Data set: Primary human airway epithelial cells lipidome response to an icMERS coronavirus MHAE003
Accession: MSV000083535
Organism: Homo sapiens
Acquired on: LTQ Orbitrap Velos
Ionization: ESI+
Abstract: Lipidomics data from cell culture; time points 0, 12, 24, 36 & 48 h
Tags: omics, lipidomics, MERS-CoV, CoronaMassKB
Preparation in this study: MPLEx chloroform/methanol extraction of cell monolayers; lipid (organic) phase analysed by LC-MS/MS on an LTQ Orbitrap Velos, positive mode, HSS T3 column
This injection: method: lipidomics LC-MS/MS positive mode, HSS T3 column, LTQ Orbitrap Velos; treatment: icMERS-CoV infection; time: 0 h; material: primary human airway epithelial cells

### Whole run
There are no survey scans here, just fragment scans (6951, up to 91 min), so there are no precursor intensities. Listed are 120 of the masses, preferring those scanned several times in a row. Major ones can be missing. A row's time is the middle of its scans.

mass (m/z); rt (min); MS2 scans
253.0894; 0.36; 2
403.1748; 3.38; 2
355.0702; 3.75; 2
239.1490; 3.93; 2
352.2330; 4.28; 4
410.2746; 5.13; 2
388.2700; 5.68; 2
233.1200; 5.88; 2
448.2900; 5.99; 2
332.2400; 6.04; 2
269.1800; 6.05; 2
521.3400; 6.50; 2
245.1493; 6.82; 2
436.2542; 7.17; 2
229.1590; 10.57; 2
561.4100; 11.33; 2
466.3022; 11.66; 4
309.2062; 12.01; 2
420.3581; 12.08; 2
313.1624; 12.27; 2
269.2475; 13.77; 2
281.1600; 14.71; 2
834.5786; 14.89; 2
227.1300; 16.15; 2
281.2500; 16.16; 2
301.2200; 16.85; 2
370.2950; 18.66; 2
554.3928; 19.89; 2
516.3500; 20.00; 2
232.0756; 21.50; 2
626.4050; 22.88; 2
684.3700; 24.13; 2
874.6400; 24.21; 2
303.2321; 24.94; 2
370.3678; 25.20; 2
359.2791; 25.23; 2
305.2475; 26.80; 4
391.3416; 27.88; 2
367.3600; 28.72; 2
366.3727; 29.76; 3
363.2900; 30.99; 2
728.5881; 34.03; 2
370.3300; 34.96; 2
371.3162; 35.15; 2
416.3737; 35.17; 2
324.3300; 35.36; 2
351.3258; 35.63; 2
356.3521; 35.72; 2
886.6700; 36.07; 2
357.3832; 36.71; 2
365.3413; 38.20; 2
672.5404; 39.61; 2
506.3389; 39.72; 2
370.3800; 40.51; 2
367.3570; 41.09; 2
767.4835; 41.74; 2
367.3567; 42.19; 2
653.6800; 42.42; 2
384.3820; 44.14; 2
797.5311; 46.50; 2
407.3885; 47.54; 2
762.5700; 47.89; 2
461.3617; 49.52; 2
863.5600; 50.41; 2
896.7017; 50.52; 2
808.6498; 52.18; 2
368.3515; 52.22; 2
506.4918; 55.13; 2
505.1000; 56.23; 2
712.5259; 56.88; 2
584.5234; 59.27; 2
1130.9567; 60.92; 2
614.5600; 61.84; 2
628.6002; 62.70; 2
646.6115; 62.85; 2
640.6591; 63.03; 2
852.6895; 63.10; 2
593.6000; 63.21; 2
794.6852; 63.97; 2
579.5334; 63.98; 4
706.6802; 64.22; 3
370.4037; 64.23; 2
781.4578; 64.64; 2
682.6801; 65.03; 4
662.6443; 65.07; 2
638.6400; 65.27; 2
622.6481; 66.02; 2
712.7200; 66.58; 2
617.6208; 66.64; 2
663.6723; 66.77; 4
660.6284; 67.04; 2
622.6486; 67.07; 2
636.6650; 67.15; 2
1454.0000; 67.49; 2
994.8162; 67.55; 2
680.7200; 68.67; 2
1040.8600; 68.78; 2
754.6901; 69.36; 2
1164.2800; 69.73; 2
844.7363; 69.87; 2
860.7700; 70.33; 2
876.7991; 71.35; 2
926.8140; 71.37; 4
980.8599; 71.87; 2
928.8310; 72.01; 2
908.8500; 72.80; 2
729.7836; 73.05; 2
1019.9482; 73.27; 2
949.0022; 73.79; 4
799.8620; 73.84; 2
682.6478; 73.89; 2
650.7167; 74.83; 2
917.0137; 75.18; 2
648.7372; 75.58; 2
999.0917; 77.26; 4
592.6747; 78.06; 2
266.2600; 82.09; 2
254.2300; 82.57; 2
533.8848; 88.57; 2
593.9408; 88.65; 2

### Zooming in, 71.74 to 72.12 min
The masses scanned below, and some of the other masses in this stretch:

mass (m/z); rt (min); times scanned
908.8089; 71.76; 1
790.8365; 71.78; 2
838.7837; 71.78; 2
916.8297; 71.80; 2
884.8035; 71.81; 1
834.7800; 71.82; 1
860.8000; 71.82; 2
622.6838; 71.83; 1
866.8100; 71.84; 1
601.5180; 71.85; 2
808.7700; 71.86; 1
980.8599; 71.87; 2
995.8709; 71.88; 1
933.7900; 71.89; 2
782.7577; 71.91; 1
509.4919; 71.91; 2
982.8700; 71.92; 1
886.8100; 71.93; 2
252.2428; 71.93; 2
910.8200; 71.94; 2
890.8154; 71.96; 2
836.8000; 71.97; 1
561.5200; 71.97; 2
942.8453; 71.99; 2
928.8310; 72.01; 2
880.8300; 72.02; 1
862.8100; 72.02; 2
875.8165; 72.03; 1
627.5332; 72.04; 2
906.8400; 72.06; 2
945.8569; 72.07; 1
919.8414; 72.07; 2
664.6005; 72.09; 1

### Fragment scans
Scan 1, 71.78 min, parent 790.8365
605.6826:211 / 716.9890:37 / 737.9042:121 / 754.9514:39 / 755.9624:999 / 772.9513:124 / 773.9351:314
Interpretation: Ion formula probably C53H108NO2+. This scan alone may not settle the call. Some main peaks are unassigned, so the spectrum may be mixed.

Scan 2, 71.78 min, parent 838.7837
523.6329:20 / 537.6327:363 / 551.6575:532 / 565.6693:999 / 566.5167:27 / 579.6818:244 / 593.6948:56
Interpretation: Composition C52H104NO6+; not identified further. This scan alone may not settle the call.

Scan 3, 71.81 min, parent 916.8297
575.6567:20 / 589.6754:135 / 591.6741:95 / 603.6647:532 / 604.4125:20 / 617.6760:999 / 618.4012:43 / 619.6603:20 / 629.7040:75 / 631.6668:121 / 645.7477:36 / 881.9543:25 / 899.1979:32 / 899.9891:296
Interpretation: Ion formula probably C58H110NO6+.

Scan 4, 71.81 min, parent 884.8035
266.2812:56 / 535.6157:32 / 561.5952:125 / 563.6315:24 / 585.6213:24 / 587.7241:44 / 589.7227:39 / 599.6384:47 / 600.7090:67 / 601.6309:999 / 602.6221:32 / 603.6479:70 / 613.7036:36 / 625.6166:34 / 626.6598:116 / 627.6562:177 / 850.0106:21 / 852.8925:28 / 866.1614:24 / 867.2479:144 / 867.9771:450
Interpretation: C57H106NO5+; most likely C57H102O5 as [M+NH4]+. No structure assigned. This scan alone may not settle the call. Confidence 0.71.
Fragment ions:
- m/z 626.6598 C44H84N+
- m/z 601.6309 C42H81O+
- m/z 561.5952 C39H77O+

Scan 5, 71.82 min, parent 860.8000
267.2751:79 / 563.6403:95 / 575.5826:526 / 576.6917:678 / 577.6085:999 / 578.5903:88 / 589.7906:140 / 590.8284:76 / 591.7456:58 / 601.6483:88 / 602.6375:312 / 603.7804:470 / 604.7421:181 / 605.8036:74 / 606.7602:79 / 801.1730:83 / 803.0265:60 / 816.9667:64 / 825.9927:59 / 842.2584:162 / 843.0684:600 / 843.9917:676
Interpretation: Ion formula probably C55H106NO5+. This scan alone may not settle the call.

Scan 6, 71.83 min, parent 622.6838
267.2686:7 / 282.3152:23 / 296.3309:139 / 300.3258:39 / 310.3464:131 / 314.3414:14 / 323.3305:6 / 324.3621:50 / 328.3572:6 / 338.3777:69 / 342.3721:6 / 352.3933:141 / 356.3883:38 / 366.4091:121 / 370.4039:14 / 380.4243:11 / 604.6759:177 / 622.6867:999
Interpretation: C42H88NO+; most likely C42H87NO as [M+H]+. No structure assigned. Confidence 0.83.
Fragment ions:
- m/z 622.6867 C42H88NO+ precursor
- m/z 604.6759 C42H86N+ (H2O lost)
- m/z 380.4243 C26H54N+
- m/z 370.4039 C24H52NO+
- m/z 366.4091 C25H52N+
- m/z 356.3883 C23H50NO+
- m/z 352.3933 C24H50N+
- m/z 338.3777 C23H48N+
- m/z 324.3621 C22H46N+
- m/z 314.3414 C20H44NO+
- m/z 310.3464 C21H44N+
- m/z 300.3258 C19H42NO+
- m/z 296.3309 C20H42N+
- m/z 282.3152 C19H40N+
- m/z 267.2686 C18H35O+

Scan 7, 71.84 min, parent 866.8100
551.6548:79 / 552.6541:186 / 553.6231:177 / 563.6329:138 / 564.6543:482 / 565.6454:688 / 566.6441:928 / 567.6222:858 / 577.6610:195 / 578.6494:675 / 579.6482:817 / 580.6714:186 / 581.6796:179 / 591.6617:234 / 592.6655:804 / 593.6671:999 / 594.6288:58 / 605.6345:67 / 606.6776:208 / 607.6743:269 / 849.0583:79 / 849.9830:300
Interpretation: Ion formula probably C54H106NO6+. The selected precursor is its M+2 isotope peak.

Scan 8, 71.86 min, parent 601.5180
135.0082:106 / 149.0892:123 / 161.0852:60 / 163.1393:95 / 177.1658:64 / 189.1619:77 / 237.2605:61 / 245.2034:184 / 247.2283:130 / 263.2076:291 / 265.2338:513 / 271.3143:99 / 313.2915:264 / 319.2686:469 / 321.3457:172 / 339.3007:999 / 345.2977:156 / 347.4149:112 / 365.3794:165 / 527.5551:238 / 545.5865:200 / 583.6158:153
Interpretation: Ion formula probably C39H69O4+. This scan alone may not settle the call. Some main peaks are unassigned, so the spectrum may be mixed.

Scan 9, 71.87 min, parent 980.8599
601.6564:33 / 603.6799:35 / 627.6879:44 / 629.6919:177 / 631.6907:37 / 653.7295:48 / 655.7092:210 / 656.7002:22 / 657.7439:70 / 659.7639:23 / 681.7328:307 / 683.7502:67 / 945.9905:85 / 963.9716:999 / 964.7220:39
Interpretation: Ion formula probably C63H114NO6+. Some main peaks are unassigned, so the spectrum may be mixed.

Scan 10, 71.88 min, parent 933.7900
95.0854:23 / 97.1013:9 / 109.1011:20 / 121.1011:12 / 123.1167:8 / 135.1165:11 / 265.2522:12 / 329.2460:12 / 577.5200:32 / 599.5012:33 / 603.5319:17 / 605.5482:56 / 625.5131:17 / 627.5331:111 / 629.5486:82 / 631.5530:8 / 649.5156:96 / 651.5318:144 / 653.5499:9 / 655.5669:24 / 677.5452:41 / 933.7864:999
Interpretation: Ion formula probably C59H106NaO6+. Confidence 0.55.
Fragment ions:
- m/z 933.7864 C59H106NaO6+ precursor
- m/z 677.5452 C43H74NaO4+
- m/z 649.5156 C41H70NaO4+
- m/z 625.5131 C39H70NaO4+
- m/z 265.2522 C18H33O+
- m/z 135.1165 C10H15+
- m/z 123.1167 C9H15+
- m/z 121.1011 C9H13+
- m/z 109.1011 C8H13+
- m/z 97.1013 C7H13+
- m/z 95.0854 C7H11+

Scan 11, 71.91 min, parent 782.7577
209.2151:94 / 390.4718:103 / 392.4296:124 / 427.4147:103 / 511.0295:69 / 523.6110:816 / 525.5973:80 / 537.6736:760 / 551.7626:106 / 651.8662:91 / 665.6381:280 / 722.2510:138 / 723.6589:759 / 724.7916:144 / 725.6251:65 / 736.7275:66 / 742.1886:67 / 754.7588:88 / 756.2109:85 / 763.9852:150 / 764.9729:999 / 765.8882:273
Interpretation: Ion formula probably C49H100NO5+.

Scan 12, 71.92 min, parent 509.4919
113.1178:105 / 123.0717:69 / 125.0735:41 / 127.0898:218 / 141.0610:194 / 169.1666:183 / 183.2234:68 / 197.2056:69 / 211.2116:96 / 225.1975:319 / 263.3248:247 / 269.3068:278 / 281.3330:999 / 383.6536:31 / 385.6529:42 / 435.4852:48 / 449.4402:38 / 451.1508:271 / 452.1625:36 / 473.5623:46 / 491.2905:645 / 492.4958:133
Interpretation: Ion formula probably C33H65O3+. This scan alone may not settle the call. Some main peaks are unassigned, so the spectrum may be mixed.

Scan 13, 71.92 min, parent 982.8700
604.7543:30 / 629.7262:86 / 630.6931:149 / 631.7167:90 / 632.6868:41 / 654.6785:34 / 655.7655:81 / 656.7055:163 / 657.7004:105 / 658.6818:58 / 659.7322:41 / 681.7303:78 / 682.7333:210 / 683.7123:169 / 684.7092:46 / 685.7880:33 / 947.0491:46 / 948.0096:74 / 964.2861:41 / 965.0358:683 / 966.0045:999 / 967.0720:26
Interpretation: Ion formula probably C63H114NO6+. The selected precursor is its M+2 isotope peak.

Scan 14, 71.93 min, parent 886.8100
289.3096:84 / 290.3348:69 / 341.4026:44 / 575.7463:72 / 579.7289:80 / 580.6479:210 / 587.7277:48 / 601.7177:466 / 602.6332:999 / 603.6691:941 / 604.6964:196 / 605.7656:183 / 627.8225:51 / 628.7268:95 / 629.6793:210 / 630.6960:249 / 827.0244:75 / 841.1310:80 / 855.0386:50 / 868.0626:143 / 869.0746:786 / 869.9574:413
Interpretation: Ion formula probably C57H106NO5+. The selected precursor is its M+2 isotope peak.

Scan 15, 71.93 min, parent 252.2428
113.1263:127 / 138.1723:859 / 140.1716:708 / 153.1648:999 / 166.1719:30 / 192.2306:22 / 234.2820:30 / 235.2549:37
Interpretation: Composition C15H30N3+; not identified further. This scan alone may not settle the call. Some main peaks are unassigned, so the spectrum may be mixed.

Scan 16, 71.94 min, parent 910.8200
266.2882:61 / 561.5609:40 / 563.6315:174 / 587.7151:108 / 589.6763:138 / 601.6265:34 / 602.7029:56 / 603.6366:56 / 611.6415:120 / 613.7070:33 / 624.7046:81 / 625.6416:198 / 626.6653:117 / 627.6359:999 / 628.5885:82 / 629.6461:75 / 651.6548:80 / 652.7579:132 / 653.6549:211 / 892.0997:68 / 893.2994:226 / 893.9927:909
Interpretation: Ion formula probably C59H108NO5+. This scan alone may not settle the call.

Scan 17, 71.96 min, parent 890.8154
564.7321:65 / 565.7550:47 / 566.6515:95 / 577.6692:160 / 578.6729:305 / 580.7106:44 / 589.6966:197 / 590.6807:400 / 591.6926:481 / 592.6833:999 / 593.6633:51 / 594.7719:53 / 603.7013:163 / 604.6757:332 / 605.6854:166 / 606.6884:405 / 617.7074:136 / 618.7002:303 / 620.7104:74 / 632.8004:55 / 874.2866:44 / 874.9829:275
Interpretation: Ion formula probably C56H108NO6+.

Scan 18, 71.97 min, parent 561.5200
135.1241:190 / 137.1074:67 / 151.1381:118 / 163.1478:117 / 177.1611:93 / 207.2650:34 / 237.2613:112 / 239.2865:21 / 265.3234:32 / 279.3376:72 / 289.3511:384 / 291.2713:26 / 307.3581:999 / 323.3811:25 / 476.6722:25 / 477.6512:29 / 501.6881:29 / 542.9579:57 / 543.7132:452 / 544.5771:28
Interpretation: Small ions: 163.1478 C12H19+, 137.1074 C8H13N2+.

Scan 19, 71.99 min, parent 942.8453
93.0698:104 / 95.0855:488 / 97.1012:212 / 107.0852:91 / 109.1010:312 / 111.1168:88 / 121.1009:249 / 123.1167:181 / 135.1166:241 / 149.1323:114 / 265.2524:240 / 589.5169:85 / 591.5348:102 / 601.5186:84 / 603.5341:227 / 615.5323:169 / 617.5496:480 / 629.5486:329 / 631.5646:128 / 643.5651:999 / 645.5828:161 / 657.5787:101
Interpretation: triacylglycerol; TG 57:4; C60H108O6; [M+NH4]+.
Fragment ions:
- m/z 657.5787 C43H77O4+
- m/z 645.5828 C42H77O4+
- m/z 643.5651 C42H75O4+
- m/z 631.5646 C41H75O4+
- m/z 629.5486 C41H73O4+
- m/z 617.5496 C40H73O4+
- m/z 615.5323 C40H71O4+
- m/z 603.5341 C39H71O4+
- m/z 601.5186 C39H69O4+
- m/z 591.5348 C38H71O4+
- m/z 589.5169 C38H69O4+
- m/z 265.2524 C18H33O+
- m/z 149.1323 C11H17+
- m/z 135.1166 C10H15+
- m/z 123.1167 C9H15+
- m/z 121.1009 C9H13+
- m/z 111.1168 C8H15+
- m/z 109.1010 C8H13+
- m/z 107.0852 C8H11+
- m/z 97.1012 C7H13+
- m/z 95.0855 C7H11+
- m/z 93.0698 C7H9+

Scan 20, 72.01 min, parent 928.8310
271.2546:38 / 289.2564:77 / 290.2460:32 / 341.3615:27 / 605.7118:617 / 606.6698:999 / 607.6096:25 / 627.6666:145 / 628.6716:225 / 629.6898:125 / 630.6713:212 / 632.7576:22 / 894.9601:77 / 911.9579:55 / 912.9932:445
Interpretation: Ion formula probably C59H110NO6+. Confidence 0.88. Likely class: Glycerolipids.
Fragment ions:
- m/z 628.6716 C44H86N+

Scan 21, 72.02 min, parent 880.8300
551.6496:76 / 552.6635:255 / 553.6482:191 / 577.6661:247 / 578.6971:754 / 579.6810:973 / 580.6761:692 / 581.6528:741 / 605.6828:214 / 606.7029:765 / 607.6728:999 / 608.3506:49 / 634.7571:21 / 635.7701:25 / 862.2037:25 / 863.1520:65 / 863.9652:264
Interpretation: Ion formula probably C55H110NO6+.

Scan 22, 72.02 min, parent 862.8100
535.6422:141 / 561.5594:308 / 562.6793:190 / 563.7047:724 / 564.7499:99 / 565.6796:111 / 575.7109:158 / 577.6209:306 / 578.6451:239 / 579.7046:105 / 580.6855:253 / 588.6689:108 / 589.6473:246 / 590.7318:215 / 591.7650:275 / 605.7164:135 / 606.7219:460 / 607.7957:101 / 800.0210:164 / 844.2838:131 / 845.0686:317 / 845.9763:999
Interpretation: Ion formula probably C55H106NO5+. The selected precursor is its M+2 isotope peak.

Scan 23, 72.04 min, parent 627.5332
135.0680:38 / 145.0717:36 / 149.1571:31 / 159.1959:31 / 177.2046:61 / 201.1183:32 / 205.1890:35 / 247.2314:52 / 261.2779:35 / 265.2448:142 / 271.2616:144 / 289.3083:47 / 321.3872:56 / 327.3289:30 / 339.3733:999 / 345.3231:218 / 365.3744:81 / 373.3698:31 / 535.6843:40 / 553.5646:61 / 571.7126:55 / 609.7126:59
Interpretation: Composition C41H71O4+; not identified further. This scan alone may not settle the call. Some main peaks are unassigned, so the spectrum may be mixed.

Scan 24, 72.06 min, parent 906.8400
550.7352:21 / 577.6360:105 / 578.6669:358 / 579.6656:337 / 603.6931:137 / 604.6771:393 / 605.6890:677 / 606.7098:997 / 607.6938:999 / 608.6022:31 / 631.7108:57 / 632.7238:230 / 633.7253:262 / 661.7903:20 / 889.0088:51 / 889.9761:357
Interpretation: Ion formula probably C57H110NO6+. The selected precursor is its M+2 isotope peak.

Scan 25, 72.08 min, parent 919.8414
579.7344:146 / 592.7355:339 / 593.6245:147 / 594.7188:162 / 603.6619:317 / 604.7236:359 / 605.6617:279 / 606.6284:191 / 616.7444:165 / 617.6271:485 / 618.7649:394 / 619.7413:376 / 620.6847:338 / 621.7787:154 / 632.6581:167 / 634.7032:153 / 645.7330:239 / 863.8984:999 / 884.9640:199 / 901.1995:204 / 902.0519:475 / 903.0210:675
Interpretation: Ion formula probably C57H111N2O6+. Another ion of the same compound would help confirm this.

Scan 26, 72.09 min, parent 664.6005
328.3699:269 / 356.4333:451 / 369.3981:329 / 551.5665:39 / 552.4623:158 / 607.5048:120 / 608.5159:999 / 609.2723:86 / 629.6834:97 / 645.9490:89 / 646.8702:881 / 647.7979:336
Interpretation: Reads as inorganic or metal-containing ion. This scan alone may not settle the call. Confidence 0.77.

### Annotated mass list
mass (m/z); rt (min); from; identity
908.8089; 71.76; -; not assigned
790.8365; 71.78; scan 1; tentatively C53H108NO2+ (the spectrum may be mixed)
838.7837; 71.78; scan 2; probably C52H104NO6+
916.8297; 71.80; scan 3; tentatively C58H110NO6+
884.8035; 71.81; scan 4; probably C57H102O5 [M+NH4]+
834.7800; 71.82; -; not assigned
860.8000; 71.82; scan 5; tentatively C55H106NO5+
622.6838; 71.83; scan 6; probably C42H87NO [M+H]+
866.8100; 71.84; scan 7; perhaps an isotope peak of C54H106NO6+
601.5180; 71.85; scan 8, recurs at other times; tentatively C39H69O4+ (the spectrum may be mixed) (perhaps background, or a peak's tail)
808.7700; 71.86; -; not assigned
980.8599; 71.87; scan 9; tentatively C63H114NO6+ (the spectrum may be mixed)
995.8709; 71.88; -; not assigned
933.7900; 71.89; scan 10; tentatively C59H106NaO6+
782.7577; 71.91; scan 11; tentatively C49H100NO5+
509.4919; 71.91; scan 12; tentatively C33H65O3+ (the spectrum may be mixed)
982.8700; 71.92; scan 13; perhaps an isotope peak of C63H114NO6+
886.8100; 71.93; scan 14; perhaps an isotope peak of C57H106NO5+
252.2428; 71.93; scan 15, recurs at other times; probably C15H30N3+ (the spectrum may be mixed) (perhaps background, or a peak's tail)
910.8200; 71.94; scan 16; tentatively C59H108NO5+
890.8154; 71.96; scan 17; tentatively C56H108NO6+
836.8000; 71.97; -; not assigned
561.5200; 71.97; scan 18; not assigned
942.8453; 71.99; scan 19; TG 57:4, C60H108O6 [M+NH4]+
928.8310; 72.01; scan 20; tentatively C59H110NO6+
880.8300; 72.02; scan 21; tentatively C55H110NO6+
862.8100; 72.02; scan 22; perhaps an isotope peak of C55H106NO5+
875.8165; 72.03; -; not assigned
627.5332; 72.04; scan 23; probably C41H71O4+ (the spectrum may be mixed)
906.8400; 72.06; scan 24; perhaps an isotope peak of C57H110NO6+
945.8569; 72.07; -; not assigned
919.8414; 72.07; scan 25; tentatively C57H111N2O6+
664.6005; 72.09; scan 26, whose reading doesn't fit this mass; not assigned